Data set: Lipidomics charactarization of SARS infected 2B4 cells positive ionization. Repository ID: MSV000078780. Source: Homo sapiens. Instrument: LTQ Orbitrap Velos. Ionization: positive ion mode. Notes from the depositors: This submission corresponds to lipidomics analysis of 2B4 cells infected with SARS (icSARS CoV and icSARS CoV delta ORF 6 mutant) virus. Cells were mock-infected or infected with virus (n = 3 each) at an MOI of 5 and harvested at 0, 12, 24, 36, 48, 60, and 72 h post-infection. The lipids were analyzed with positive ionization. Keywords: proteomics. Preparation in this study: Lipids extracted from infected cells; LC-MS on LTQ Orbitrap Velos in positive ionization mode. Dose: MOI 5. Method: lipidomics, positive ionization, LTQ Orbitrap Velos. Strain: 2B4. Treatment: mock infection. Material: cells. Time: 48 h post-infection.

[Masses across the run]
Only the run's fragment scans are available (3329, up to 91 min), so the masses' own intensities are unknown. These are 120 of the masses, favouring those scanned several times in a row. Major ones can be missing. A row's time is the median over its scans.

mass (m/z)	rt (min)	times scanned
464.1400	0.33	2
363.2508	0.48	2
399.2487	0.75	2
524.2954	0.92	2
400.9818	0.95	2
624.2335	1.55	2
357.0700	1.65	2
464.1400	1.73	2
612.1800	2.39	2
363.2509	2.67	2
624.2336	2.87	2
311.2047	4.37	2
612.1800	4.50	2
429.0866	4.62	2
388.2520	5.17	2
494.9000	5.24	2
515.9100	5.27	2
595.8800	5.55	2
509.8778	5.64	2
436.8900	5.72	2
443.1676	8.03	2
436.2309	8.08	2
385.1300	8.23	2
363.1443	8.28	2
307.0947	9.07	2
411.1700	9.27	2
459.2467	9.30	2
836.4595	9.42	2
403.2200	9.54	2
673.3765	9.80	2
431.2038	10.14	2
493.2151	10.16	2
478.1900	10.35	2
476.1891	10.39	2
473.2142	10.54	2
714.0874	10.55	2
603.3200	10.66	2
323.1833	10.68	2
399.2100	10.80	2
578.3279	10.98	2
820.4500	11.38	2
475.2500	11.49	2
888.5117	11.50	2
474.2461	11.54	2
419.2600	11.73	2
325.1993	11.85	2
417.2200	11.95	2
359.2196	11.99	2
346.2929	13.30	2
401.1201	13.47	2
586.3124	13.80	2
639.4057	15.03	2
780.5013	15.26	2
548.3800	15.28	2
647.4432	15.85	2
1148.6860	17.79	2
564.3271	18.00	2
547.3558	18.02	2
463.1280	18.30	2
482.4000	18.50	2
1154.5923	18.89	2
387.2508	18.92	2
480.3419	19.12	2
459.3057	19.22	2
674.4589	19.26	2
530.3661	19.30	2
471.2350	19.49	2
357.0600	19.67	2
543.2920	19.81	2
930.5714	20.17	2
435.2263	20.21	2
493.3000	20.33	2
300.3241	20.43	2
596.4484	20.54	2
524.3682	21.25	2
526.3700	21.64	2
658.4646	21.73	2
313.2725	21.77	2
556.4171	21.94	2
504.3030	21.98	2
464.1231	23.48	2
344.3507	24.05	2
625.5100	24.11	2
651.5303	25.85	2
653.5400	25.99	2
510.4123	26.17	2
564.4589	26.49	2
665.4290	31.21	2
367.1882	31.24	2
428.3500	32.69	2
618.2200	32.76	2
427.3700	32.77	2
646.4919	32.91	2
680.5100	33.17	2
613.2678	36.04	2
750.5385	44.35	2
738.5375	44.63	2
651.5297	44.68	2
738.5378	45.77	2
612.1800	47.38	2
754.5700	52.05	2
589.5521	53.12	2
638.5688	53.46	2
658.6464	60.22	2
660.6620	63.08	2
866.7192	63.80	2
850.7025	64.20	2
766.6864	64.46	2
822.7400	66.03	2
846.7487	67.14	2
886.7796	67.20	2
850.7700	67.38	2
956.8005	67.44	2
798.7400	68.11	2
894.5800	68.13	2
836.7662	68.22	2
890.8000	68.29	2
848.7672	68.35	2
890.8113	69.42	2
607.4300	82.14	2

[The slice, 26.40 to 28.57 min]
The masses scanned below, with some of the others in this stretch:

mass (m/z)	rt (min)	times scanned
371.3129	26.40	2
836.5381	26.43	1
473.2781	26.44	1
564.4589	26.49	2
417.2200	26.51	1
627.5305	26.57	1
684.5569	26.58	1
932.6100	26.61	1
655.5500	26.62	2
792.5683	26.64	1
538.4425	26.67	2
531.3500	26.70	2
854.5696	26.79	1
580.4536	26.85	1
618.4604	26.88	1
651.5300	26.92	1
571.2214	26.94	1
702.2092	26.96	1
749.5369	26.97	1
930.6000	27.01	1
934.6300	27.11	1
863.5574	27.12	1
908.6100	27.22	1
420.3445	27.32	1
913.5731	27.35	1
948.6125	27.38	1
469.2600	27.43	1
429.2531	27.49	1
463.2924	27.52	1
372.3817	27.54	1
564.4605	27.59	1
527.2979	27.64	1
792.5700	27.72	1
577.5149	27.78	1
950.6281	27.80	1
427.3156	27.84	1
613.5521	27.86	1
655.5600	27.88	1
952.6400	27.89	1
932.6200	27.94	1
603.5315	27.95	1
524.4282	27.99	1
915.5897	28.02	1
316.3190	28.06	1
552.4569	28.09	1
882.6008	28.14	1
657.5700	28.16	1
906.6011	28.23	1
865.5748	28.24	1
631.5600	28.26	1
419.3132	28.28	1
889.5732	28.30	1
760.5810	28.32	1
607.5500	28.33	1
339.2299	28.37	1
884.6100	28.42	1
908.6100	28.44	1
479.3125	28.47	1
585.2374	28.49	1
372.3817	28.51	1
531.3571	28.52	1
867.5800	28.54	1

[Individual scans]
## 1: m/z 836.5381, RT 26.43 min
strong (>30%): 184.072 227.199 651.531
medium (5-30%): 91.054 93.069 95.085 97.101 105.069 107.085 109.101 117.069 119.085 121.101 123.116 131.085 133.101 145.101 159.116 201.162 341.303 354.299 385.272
phosphatidylserine; PS 40:6; C46H78NO10P; [M+H]+.
Annotated peaks: 385.272 = C25H37O3+; 354.299 = C21H40NO3+; 341.303 = C21H41O3+; 227.199 = C14H27O2+; 201.162 = C15H21+; 159.116 = C12H15+; 145.101 = C11H13+; 133.101 = C10H13+; 131.085 = C10H11+; 123.116 = C9H15+; 121.101 = C9H13+; 119.085 = C9H11+; 117.069 = C9H9+; 109.101 = C8H13+; 107.085 = C8H11+; 105.069 = C8H9+; 97.101 = C7H13+; 95.085 = C7H11+; 93.069 = C7H9+; 91.054 = C7H7+

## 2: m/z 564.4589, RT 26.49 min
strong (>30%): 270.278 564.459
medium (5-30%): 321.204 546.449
C34H62NO5+ fits the precursor's mass; [M+H]+ of C34H61NO5. Structure not assigned.
Annotated peaks: 564.459 = C34H62NO5+ precursor; 546.449 = C34H60NO4+ (loss of H2O); 321.204 = C19H29O4+; 270.278 = C17H36NO+

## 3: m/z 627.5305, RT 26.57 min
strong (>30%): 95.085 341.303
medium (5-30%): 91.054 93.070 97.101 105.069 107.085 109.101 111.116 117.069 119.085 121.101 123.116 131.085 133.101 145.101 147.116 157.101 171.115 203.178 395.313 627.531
C41H71O4+; most likely C41H72O5 as [M+H-H2O]+. No structure assigned. Likely class: Glycerolipids.
Annotated peaks: 627.531 = C41H71O4+ precursor; 395.313 = C24H43O4+; 341.303 = C21H41O3+; 203.178 = C15H23+; 171.115 = C13H15+; 157.101 = C12H13+; 147.116 = C11H15+; 145.101 = C11H13+; 133.101 = C10H13+; 131.085 = C10H11+; 123.116 = C9H15+; 121.101 = C9H13+; 119.085 = C9H11+; 117.069 = C9H9+; 111.116 = C8H15+; 109.101 = C8H13+; 107.085 = C8H11+; 105.069 = C8H9+; 97.101 = C7H13+; 95.085 = C7H11+; 93.070 = C7H9+; 91.054 = C7H7+

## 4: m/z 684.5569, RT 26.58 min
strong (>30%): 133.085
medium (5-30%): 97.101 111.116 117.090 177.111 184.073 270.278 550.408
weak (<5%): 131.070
Tentatively CCCCCCCCCCCCCCCCCCOCCOCCOCCOCCOCCOCCOCCOCCOCCO or a related isomer (C36H74O10, [M+NH4]+). Likely class: Organooxygen compounds.
Annotated peaks: 270.278 = C17H36NO+; 131.070 = C6H11O3+; 117.090 = C6H13O2+; 111.116 = C8H15+; 97.101 = C7H13+

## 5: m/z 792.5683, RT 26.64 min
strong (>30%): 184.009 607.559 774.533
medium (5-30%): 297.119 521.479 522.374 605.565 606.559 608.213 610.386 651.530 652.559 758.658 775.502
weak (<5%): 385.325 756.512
Lipid: PS 36:0 (C42H82NO10P, [M+H]+).
Annotated peaks: 652.559 = C36H79NO6P+; 651.530 = C36H76O7P+; 297.119 = C14H19NO6+•

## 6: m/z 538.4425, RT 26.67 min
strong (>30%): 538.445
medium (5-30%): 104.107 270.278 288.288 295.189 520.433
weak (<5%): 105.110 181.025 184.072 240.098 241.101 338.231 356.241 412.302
Tentative composition C32H60NO5+.
Annotated peaks: 538.445 = C32H60NO5+ precursor; 520.433 = C32H58NO4+ (loss of H2O); 412.302 = C23H42NO5+; 356.241 = C19H34NO5+; 338.231 = C19H32NO4+; 295.189 = C17H27O4+; 288.288 = C17H38NO2+; 270.278 = C17H36NO+; 104.107 = C5H14NO+

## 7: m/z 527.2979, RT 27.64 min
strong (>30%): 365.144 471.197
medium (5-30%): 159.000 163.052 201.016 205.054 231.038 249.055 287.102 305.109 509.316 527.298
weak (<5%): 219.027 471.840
Tentative composition C31H43O7+. This scan alone may not settle the call. Some main peaks are unassigned, so the spectrum may be mixed.

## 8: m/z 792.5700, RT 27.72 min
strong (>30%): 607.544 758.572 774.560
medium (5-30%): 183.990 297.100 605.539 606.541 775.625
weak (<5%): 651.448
Tentatively the lipid PS 36:0 (C42H82NO10P, [M+H]+). This scan alone may not settle the call.
Annotated peaks: 774.560 = C42H81NO9P+ (loss of H2O); 606.541 = C38H72NO4+; 183.990 = C7H5O4P+•

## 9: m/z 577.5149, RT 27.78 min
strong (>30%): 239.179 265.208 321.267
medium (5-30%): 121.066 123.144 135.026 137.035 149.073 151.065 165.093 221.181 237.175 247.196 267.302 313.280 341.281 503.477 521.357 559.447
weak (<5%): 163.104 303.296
Tentative composition C37H69O4+. This scan alone may not settle the call.

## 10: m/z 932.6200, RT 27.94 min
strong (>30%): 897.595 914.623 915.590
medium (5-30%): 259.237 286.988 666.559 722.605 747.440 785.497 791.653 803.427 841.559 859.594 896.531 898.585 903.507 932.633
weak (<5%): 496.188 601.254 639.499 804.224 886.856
Tentative composition C49H91NO13P+. This scan alone may not settle the call.

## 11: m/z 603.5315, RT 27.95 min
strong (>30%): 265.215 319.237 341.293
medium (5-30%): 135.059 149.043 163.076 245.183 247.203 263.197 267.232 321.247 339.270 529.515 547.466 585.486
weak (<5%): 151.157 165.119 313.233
The ion is C39H71O4+. This scan alone may not settle the call.

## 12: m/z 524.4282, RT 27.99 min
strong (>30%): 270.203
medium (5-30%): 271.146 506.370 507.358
Tentative composition C31H58NO5+. This scan alone may not settle the call. Some main peaks are unassigned, so the spectrum may be mixed.

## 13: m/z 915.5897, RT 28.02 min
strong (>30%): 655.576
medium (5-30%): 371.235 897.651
Tentatively the lipid PI 40:4 (C49H87O13P, [M+H]+). This scan alone may not settle the call.
Annotated peaks: 371.235 = C27H31O+

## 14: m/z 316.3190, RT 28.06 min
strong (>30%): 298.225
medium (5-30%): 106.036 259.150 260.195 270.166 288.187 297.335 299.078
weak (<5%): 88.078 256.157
Tentative composition C19H42NO2+.

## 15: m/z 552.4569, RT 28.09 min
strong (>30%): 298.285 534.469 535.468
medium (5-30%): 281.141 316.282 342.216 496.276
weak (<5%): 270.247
Tentative composition C33H62NO5+. This scan alone may not settle the call.

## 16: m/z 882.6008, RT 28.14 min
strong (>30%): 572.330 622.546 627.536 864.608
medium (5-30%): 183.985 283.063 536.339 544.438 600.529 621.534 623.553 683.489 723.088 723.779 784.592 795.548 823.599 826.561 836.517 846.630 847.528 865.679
Tentative composition C45H89NO13P+. This ion alone may not settle the call.

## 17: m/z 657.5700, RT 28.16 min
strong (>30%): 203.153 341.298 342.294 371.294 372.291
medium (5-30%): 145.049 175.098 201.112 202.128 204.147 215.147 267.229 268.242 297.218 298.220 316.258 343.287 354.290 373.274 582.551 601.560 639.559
Mass differences fit H2O to 639.559.

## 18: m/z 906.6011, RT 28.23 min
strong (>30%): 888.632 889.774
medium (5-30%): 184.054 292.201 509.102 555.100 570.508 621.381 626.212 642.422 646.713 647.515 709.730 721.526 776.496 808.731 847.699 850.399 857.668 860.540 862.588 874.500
Tentative composition C47H89NO13P+. This ion alone may not settle the call. Some main peaks are unassigned, so the spectrum may be mixed.

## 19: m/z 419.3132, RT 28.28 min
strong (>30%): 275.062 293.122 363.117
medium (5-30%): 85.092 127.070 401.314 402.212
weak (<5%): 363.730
The ion is C26H43O4+. This scan alone may not settle the call. Some main peaks are unassigned, so the spectrum may be mixed.

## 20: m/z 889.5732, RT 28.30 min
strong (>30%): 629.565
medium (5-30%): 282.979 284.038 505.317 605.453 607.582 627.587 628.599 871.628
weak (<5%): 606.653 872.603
Tentatively the lipid PI 38:3 (C47H85O13P, [M+H]+). This scan alone may not settle the call.
Annotated peaks: 629.565 = C45H73O+; 627.587 = C39H79O5+; 605.453 = C33H66O7P+

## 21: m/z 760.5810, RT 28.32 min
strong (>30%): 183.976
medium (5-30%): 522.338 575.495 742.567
The ion is C42H83NO8P+. This scan alone may not settle the call.

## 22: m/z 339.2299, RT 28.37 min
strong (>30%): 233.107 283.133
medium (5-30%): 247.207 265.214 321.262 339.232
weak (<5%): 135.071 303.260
The ion is C23H31O2+. This scan alone may not settle the call. Some main peaks are unassigned, so the spectrum may be mixed.

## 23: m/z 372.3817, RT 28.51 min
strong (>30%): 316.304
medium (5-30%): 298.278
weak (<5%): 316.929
Tentative composition C23H50NO2+. This scan alone may not settle the call. Some main peaks are unassigned, so the spectrum may be mixed.

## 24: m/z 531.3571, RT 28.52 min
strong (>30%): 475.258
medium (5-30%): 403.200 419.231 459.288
Tentative composition C32H52O4P+. This scan alone may not settle the call. Some main peaks are unassigned, so the spectrum may be mixed.

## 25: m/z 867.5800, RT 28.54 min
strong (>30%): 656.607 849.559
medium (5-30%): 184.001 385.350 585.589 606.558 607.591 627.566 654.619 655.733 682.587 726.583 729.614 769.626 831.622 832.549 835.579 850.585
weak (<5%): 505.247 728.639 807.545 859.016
Tentative composition C47H84N2O10P+. This ion alone may not settle the call.

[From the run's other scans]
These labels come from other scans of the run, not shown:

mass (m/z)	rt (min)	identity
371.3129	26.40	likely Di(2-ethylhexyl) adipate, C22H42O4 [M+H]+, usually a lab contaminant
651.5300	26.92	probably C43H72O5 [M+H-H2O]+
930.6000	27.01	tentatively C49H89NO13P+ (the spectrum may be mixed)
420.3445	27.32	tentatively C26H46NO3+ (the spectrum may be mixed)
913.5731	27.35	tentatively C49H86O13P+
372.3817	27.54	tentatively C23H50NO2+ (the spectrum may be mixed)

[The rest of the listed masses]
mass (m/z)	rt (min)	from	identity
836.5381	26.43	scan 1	PS 40:6, C46H78NO10P [M+H]+
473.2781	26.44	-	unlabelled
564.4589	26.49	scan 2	probably C34H61NO5 [M+H]+
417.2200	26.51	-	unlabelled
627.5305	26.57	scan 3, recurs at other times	probably C41H72O5 [M+H-H2O]+ (perhaps background, or a peak's tail)
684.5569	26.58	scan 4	tentatively CCCCCCCCCCCCCCCCCCOCCOCCOCCOCCOCCOCCOCCOCCOCCO or an isomer, C36H74O10 [M+NH4]+, usually a lab contaminant
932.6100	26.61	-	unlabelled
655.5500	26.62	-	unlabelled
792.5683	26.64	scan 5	PS 36:0, C42H82NO10P [M+H]+
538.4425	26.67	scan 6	tentatively C32H60NO5+
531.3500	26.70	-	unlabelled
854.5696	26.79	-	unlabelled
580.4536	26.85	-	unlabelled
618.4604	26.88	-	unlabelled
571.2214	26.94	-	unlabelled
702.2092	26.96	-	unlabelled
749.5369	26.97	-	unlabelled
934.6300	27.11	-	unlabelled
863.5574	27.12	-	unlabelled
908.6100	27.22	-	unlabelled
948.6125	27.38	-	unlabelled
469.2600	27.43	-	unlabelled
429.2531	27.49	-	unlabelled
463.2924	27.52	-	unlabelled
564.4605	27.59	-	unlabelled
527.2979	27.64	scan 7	tentatively C31H43O7+ (the spectrum may be mixed)
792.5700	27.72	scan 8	tentatively PS 36:0, C42H82NO10P [M+H]+
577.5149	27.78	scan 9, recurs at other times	tentatively C37H69O4+ (perhaps background, or a peak's tail)
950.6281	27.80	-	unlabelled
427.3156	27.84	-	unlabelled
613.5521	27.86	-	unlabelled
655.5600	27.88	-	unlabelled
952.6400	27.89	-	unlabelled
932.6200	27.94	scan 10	tentatively C49H91NO13P+
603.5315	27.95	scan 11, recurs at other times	probably C39H71O4+ (perhaps background, or a peak's tail)
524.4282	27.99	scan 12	tentatively C31H58NO5+ (the spectrum may be mixed)
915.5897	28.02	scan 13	tentatively PI 40:4, C49H87O13P [M+H]+
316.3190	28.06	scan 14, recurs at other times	tentatively C19H42NO2+ (perhaps background, or a peak's tail)
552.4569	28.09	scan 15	tentatively C33H62NO5+
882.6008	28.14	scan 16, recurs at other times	tentatively C45H89NO13P+ (perhaps background, or a peak's tail)
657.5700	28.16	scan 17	unlabelled
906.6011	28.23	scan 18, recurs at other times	tentatively C47H89NO13P+ (the spectrum may be mixed) (perhaps background, or a peak's tail)
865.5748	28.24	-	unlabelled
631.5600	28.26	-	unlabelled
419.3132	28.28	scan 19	probably C26H43O4+ (the spectrum may be mixed)
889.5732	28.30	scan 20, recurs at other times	tentatively PI 38:3, C47H85O13P [M+H]+ (perhaps background, or a peak's tail)
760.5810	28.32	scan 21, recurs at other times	probably C42H83NO8P+ (perhaps background, or a peak's tail)
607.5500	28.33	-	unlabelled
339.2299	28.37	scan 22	probably C23H31O2+ (the spectrum may be mixed)
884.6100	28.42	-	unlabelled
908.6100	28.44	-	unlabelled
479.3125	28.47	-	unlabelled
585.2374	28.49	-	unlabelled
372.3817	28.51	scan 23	tentatively C23H50NO2+ (the spectrum may be mixed)
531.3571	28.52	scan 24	tentatively C32H52O4P+ (the spectrum may be mixed)
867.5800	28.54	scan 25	tentatively C47H84N2O10P+